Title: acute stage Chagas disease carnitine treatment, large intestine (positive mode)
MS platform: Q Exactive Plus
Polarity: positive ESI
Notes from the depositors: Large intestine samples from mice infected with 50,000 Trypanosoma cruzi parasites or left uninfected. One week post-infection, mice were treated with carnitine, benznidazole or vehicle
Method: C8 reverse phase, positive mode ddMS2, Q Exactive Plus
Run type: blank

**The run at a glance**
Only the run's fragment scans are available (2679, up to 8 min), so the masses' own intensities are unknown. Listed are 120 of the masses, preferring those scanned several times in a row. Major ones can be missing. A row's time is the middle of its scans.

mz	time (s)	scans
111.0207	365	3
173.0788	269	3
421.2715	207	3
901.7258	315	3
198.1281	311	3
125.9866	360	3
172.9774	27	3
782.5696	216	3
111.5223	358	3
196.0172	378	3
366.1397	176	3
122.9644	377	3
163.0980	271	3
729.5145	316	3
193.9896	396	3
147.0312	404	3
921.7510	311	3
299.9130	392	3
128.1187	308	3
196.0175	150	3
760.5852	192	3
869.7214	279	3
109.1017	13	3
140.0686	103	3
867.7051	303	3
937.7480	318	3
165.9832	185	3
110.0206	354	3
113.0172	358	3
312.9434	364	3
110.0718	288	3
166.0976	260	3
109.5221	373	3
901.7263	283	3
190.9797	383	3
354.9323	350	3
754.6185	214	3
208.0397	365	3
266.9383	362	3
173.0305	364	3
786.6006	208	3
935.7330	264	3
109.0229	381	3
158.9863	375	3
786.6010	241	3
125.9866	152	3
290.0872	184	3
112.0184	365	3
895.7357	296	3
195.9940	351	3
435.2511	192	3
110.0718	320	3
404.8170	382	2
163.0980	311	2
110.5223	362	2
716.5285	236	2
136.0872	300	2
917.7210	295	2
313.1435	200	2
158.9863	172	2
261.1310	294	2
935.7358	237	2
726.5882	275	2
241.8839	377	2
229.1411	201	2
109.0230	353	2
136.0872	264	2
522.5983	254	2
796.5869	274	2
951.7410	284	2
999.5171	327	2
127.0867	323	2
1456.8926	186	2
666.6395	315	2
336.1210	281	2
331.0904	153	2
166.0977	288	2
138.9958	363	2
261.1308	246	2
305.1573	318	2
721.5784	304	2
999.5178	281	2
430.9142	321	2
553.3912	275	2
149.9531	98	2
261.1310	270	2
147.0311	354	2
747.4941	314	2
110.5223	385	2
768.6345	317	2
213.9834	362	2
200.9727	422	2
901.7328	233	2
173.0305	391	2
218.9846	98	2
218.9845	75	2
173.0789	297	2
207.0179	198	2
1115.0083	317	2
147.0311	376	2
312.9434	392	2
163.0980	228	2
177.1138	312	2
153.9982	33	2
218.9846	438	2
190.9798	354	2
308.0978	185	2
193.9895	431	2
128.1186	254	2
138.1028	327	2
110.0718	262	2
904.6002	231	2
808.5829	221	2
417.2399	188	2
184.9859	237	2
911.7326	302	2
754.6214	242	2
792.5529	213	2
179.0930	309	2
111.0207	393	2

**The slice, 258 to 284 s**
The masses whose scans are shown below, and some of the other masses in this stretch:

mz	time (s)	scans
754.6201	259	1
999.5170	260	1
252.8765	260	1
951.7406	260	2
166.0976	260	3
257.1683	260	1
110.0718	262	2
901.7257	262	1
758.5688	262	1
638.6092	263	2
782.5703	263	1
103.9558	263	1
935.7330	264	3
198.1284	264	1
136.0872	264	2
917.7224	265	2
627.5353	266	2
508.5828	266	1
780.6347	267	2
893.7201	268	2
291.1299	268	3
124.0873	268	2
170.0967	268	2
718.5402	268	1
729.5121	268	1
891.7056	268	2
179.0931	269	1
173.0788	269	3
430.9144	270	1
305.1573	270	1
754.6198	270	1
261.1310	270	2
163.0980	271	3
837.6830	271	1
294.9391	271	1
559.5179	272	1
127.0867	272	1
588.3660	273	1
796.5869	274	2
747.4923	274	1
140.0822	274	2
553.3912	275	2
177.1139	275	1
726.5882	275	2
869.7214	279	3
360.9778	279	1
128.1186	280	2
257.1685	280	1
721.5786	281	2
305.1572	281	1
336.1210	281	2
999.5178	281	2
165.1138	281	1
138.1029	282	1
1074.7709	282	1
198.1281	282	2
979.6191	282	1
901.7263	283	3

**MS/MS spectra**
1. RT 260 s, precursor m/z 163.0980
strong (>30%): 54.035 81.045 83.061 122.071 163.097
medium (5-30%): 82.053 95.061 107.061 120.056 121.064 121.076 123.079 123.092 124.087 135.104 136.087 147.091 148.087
Composition C8H11N4+; not identified further. (p = 0.99).
Assigned peaks:
54.035 = C3H4N+
81.045 = C4H5N2+ (C4H6N2 lost)
83.061 = C4H7N2+ (C4H4N2 lost)
95.061 = C5H7N2+ (C3H4N2 lost)
107.061 = C6H7N2+ (C2H4N2 lost)
120.056 = C6H6N3+ (C2H5N lost)
121.064 = C6H7N3+•
121.076 = C7H9N2+ (CH2N2 lost)
122.071 = C6H8N3+ (C2H3N lost)
123.079 = C6H9N3+•
123.092 = C7H11N2+ (CN2 lost)
124.087 = C6H10N3+ (C2HN lost)
136.087 = C7H10N3+ (HCN lost)
163.097 = C8H11N4+ precursor

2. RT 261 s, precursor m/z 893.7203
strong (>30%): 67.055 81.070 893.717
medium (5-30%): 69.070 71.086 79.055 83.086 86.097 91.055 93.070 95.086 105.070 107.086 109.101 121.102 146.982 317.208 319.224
By mass alone: 121.102 C9H13+, 109.101 C8H13+, 107.086 C8H11+, 105.070 C8H9+, 95.086 C7H11+, 93.070 C7H9+, 91.055 C7H7+, 86.097 C5H12N+, 83.086 C6H11+, 81.070 C6H9+, 79.055 C6H7+, 71.086 C5H11+, 69.070 C5H9+, 67.055 C5H7+. Formula: undetermined. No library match.

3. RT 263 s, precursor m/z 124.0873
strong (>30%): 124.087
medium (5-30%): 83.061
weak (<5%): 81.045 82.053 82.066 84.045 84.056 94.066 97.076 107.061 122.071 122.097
Composition C6H10N3+; not identified further. (p = 1.00).
Assigned peaks:
81.045 = C4H5N2+ (C2H5N lost)
82.066 = C5H8N+ (CH2N2 lost)
83.061 = C4H7N2+ (C2H3N lost)
84.056 = C3H6N3+ (C3H4 lost)
97.076 = C5H9N2+ (HCN lost)
107.061 = C6H7N2+ (NH3 lost)
124.087 = C6H10N3+ precursor

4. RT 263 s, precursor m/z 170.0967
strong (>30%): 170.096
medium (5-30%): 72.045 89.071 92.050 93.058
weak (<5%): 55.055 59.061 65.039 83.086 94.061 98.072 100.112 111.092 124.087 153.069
Composition C12H12N+; not identified further. (p = 1.00). Class: Benzene and substituted derivatives.
Assigned peaks:
55.055 = C4H7+
92.050 = C6H6N+ (C6H6 lost)
93.058 = C6H7N+•
153.069 = C12H9+ (NH3 lost)
170.096 = C12H12N+ precursor

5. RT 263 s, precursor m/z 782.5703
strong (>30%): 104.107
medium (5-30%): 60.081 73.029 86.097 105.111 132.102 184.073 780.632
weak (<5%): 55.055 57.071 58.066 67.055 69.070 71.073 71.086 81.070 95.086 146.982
Ion formula probably C42H82NNaO8P+. A better scan would help confirm this. (p = 0.75).
Assigned peaks:
57.071 = C4H9+
60.081 = C3H10N+
73.029 = C3H5O2+
81.070 = C6H9+
86.097 = C5H12N+
104.107 = C5H14NO+
132.102 = C6H14NO2+
146.982 = C2H5NaO4P+

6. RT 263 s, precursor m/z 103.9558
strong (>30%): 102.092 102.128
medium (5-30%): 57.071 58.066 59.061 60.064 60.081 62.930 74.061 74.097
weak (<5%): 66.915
Formula: undetermined. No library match.

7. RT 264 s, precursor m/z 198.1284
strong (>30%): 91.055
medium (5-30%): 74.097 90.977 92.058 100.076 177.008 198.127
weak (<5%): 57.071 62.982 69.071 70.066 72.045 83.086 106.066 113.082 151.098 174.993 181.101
Composition C14H16N+; not identified further. (p = 1.00).
Assigned peaks:
70.066 = C4H8N+
83.086 = C6H11+
91.055 = C7H7+
181.101 = C14H13+ (NH3 lost)
198.127 = C14H16N+ precursor

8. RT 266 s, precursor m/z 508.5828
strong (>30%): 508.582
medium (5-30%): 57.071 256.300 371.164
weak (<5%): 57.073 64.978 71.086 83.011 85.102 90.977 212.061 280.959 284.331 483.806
Ion formula probably C35H74N+. (p = 0.79).
Chance of each structure for C35H73N [M+H]+:
N-hexadecyl-N-methyloctadecan-1-amine, CCCCCCCCCCCCCCCCCCN(C)CCCCCCCCCCCCCCCC, p=0.34
none of these, p=0.66
Assigned peaks:
57.071 = C4H9+
71.086 = C5H11+
85.102 = C6H13+
256.300 = C17H38N+
284.331 = C19H42N+
508.582 = C35H74N+ precursor

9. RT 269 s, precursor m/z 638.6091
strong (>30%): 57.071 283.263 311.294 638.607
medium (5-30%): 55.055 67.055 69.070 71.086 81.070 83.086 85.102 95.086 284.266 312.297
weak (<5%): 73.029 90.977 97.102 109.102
Composition C40H80NO4+; not identified further. (p = 0.95).
Assigned peaks:
55.055 = C4H7+
57.071 = C4H9+
67.055 = C5H7+
69.070 = C5H9+
71.086 = C5H11+
73.029 = C3H5O2+
81.070 = C6H9+
83.086 = C6H11+
85.102 = C6H13+
95.086 = C7H11+
283.263 = C18H35O2+
638.607 = C40H80NO4+ precursor

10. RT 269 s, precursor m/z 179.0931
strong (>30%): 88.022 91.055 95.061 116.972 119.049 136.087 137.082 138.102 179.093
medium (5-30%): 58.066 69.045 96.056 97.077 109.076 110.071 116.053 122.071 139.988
Composition C8H11N4O+; not identified further. (p = 0.99).
Assigned peaks:
58.066 = C3H8N+
69.045 = C3H5N2+
95.061 = C5H7N2+ (C3H4N2O lost)
96.056 = C4H6N3+ (C4H5NO lost)
97.077 = C5H9N2+ (C3H2N2O lost)
109.076 = C6H9N2+ (C2H2N2O lost)
110.071 = C5H8N3+ (C3H3NO lost)
122.071 = C6H8N3+ (C2H3NO lost)
136.087 = C7H10N3+ (HNCO lost)
137.082 = C6H9N4+ (C2H2O lost)
179.093 = C8H11N4O+ precursor

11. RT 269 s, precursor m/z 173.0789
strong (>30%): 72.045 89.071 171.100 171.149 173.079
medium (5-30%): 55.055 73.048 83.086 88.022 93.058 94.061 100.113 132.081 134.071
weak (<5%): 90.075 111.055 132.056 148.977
By mass alone: 134.071 C7H8N3+. Formula: undetermined. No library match.

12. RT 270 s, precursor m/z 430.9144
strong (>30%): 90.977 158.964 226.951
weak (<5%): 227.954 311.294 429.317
Likely salt cluster ion. (p = 0.84)

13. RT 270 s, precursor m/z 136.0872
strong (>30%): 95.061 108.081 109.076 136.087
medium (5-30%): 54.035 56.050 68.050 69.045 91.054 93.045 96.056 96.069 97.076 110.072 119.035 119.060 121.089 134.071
Composition C7H10N3+; not identified further. (p = 1.00).
Assigned peaks:
54.035 = C3H4N+ (C4H6N2 lost)
56.050 = C3H6N+ (C4H4N2 lost)
68.050 = C4H6N+ (C3H4N2 lost)
69.045 = C3H5N2+ (C4H5N lost)
93.045 = C5H5N2+ (C2H5N lost)
95.061 = C5H7N2+ (C2H3N lost)
96.056 = C4H6N3+ (C3H4 lost)
97.076 = C5H9N2+ (C2HN lost)
109.076 = C6H9N2+ (HCN lost)
110.072 = C5H8N3+ (C2H2 lost)
119.060 = C7H7N2+ (NH3 lost)
136.087 = C7H10N3+ precursor

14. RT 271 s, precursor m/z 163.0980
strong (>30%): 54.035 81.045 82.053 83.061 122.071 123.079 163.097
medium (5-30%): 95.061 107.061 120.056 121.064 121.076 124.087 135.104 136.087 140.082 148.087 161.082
Composition C8H11N4+; not identified further. (p = 1.00).
Assigned peaks:
54.035 = C3H4N+
81.045 = C4H5N2+ (C4H6N2 lost)
83.061 = C4H7N2+ (C4H4N2 lost)
95.061 = C5H7N2+ (C3H4N2 lost)
107.061 = C6H7N2+ (C2H4N2 lost)
120.056 = C6H6N3+ (C2H5N lost)
121.064 = C6H7N3+•
121.076 = C7H9N2+ (CH2N2 lost)
122.071 = C6H8N3+ (C2H3N lost)
123.079 = C6H9N3+•
124.087 = C6H10N3+ (C2HN lost)
136.087 = C7H10N3+ (HCN lost)
163.097 = C8H11N4+ precursor

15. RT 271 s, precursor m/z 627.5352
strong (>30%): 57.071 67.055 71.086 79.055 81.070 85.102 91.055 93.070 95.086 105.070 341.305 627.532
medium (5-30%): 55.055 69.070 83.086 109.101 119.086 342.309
Tentative formulas, best first: C41H71O4+, score 0.89. The first would be C41H70O4 as [M+H]+. Assuming C41H71O4+: assigned ions: 341.305 C21H41O3+, 119.086 C9H11+, 109.101 C8H13+, 105.070 C8H9+, 95.086 C7H11+, 93.070 C7H9+, 91.055 C7H7+, 85.102 C6H13+, 83.086 C6H11+, 81.070 C6H9+, 79.055 C6H7+, 71.086 C5H11+, 69.070 C5H9+, 67.055 C5H7+, 57.071 C4H9+, 55.055 C4H7+. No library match.

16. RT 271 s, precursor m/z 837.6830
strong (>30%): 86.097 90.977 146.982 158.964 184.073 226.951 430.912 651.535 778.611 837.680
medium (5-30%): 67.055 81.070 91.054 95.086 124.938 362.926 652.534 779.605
A weak lead: SM 42:1;O2, C47H95N2O6P, [M+Na]+. (p = 0.56).
Assigned peaks:
67.055 = C5H7+
81.070 = C6H9+
86.097 = C5H12N+
91.054 = C7H7+
95.086 = C7H11+
146.982 = C2H5NaO4P+
778.611 = C44H86NNaO6P+ (C3H9N lost)
779.605 = C43H85N2NaO6P+ (C4H10 lost)
837.680 = C47H95N2NaO6P+ precursor

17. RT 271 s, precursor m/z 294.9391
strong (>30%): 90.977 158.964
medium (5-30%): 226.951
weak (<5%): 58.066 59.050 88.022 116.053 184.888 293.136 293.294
Likely salt cluster ion. (p = 0.80)

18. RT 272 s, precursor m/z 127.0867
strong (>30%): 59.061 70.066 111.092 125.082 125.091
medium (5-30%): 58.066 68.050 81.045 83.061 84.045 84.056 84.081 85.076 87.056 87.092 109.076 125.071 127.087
Composition C6H11N2O+; not identified further.

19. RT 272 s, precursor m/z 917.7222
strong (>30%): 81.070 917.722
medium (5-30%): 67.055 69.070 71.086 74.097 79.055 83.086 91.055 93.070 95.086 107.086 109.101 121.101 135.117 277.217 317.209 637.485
Ion C57H98NaO7+, likely [M+Na]+ of C57H98O7; structure open. (p = 0.90).
Assigned peaks:
67.055 = C5H7+
69.070 = C5H9+
71.086 = C5H11+
79.055 = C6H7+
81.070 = C6H9+
83.086 = C6H11+
91.055 = C7H7+
93.070 = C7H9+
95.086 = C7H11+
107.086 = C8H11+
109.101 = C8H13+
121.101 = C9H13+
135.117 = C10H15+
277.217 = C18H29O2+
317.209 = C18H30NaO3+
637.485 = C41H65O5+
917.722 = C57H98NaO7+ precursor

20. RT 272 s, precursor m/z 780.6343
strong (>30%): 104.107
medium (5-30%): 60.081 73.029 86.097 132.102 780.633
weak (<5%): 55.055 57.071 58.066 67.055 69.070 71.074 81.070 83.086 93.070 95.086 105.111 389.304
Ion C46H86NO8+, likely [M]+ of C46H86NO8; structure open. (p = 0.88). Class: Glycerolipids.
Assigned peaks:
60.081 = C3H10N+
67.055 = C5H7+
73.029 = C3H5O2+
86.097 = C5H12N+
104.107 = C5H14NO+
132.102 = C6H14NO2+
780.633 = C46H86NO8+ precursor

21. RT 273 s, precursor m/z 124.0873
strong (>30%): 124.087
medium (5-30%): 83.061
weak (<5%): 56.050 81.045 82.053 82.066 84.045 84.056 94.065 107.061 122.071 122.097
Composition C6H10N3+; not identified further. (p = 1.00).
Assigned peaks:
56.050 = C3H6N+ (C3H4N2 lost)
81.045 = C4H5N2+ (C2H5N lost)
82.066 = C5H8N+ (CH2N2 lost)
83.061 = C4H7N2+ (C2H3N lost)
84.056 = C3H6N3+ (C3H4 lost)
107.061 = C6H7N2+ (NH3 lost)
124.087 = C6H10N3+ precursor

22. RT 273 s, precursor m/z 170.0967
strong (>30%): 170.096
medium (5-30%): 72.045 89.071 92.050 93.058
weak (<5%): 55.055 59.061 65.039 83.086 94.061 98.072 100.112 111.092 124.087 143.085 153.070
Composition C12H12N+; not identified further. (p = 1.00).
Assigned peaks:
55.055 = C4H7+
65.039 = C5H5+
92.050 = C6H6N+ (C6H6 lost)
93.058 = C6H7N+•
153.070 = C12H9+ (NH3 lost)
170.096 = C12H12N+ precursor

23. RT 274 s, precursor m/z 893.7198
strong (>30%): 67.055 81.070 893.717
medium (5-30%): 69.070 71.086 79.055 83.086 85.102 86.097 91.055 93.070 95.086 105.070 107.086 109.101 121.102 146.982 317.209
By mass alone: 121.102 C9H13+, 109.101 C8H13+, 107.086 C8H11+, 105.070 C8H9+, 95.086 C7H11+, 93.070 C7H9+, 91.055 C7H7+, 86.097 C5H12N+, 85.102 C6H13+, 83.086 C6H11+, 81.070 C6H9+, 79.055 C6H7+, 71.086 C5H11+, 69.070 C5H9+, 67.055 C5H7+. Formula: undetermined. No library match.

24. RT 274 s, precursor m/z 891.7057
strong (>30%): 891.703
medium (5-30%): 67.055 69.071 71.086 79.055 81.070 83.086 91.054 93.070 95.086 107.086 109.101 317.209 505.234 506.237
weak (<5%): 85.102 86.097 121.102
By mass alone: 121.102 C9H13+, 109.101 C8H13+, 107.086 C8H11+, 95.086 C7H11+, 93.070 C7H9+, 91.054 C7H7+, 86.097 C5H12N+, 85.102 C6H13+, 83.086 C6H11+, 81.070 C6H9+, 79.055 C6H7+, 71.086 C5H11+, 69.071 C5H9+, 67.055 C5H7+. Formula: undetermined. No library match.

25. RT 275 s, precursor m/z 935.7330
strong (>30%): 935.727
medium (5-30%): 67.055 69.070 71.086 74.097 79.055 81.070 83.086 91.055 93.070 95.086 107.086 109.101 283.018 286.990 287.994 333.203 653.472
By mass alone: 109.101 C8H13+, 107.086 C8H11+, 95.086 C7H11+, 93.070 C7H9+, 91.055 C7H7+, 83.086 C6H11+, 81.070 C6H9+, 79.055 C6H7+, 74.097 C4H12N+, 71.086 C5H11+, 69.070 C5H9+, 67.055 C5H7+. Formula: undetermined. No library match.

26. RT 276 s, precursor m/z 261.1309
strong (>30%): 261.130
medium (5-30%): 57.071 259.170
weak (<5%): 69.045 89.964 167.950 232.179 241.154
By mass alone: 69.045 C3H5N2+, 57.071 C4H9+. Formula: undetermined. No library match.

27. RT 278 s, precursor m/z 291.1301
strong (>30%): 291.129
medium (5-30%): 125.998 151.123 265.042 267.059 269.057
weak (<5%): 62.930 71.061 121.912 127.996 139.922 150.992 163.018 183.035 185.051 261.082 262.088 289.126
Composition C20H20P+; not identified further.

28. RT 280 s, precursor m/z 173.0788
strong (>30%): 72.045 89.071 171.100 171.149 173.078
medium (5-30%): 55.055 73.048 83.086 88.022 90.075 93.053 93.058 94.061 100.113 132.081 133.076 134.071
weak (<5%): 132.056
By mass alone: 134.071 C7H8N3+. Formula: undetermined. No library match.

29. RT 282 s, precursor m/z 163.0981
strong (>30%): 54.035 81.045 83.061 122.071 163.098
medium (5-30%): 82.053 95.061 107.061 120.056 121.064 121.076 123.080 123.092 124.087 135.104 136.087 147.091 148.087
Composition C8H11N4+; not identified further. (p = 0.99).
Assigned peaks:
54.035 = C3H4N+
81.045 = C4H5N2+ (C4H6N2 lost)
83.061 = C4H7N2+ (C4H4N2 lost)
95.061 = C5H7N2+ (C3H4N2 lost)
107.061 = C6H7N2+ (C2H4N2 lost)
120.056 = C6H6N3+ (C2H5N lost)
121.064 = C6H7N3+•
121.076 = C7H9N2+ (CH2N2 lost)
122.071 = C6H8N3+ (C2H3N lost)
123.080 = C6H9N3+•
123.092 = C7H11N2+ (CN2 lost)
124.087 = C6H10N3+ (C2HN lost)
136.087 = C7H10N3+ (HCN lost)
163.098 = C8H11N4+ precursor

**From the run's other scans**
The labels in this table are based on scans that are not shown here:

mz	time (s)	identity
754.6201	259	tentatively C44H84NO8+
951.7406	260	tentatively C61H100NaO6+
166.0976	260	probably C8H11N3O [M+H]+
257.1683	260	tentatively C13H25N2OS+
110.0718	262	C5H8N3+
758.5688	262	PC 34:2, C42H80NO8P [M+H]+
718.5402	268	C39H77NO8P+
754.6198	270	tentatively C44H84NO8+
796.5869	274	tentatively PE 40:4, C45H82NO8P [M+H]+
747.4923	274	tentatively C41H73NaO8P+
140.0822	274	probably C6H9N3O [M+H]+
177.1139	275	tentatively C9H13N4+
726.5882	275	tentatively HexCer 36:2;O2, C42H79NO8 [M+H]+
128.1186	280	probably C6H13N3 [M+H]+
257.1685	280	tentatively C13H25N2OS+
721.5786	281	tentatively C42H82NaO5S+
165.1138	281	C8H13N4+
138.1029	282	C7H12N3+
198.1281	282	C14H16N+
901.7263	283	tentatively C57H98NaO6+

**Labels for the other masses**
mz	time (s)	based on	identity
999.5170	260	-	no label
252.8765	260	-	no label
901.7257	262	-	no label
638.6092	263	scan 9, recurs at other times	C40H80NO4+ (perhaps background, or a peak's tail)
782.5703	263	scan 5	tentatively C42H82NNaO8P+
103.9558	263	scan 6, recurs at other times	no label (perhaps background, or a peak's tail)
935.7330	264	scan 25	no label
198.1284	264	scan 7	C14H16N+
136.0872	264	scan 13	C7H10N3+
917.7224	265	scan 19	probably C57H98O7 [M+Na]+
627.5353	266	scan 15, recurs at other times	no label (perhaps background, or a peak's tail)
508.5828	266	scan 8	tentatively C35H74N+
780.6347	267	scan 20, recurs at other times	probably C46H86NO8 [M]+ (perhaps background, or a peak's tail)
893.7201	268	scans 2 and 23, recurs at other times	no label (perhaps background, or a peak's tail)
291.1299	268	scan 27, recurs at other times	probably C20H20P+ (perhaps background, or a peak's tail)
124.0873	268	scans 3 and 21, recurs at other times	C6H10N3+ (perhaps background, or a peak's tail)
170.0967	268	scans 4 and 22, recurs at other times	C12H12N+ (perhaps background, or a peak's tail)
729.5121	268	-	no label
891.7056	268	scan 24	no label
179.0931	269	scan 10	C8H11N4O+
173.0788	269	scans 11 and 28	no label
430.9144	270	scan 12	probably a salt cluster ion
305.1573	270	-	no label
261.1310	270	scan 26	no label
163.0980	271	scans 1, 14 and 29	C8H11N4+
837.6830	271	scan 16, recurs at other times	tentatively SM 42:1;O2, C47H95N2O6P [M+Na]+ (perhaps background, or a peak's tail)
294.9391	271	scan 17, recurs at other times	probably a salt cluster ion (perhaps background, or a peak's tail)
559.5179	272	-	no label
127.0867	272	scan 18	probably C6H11N2O+
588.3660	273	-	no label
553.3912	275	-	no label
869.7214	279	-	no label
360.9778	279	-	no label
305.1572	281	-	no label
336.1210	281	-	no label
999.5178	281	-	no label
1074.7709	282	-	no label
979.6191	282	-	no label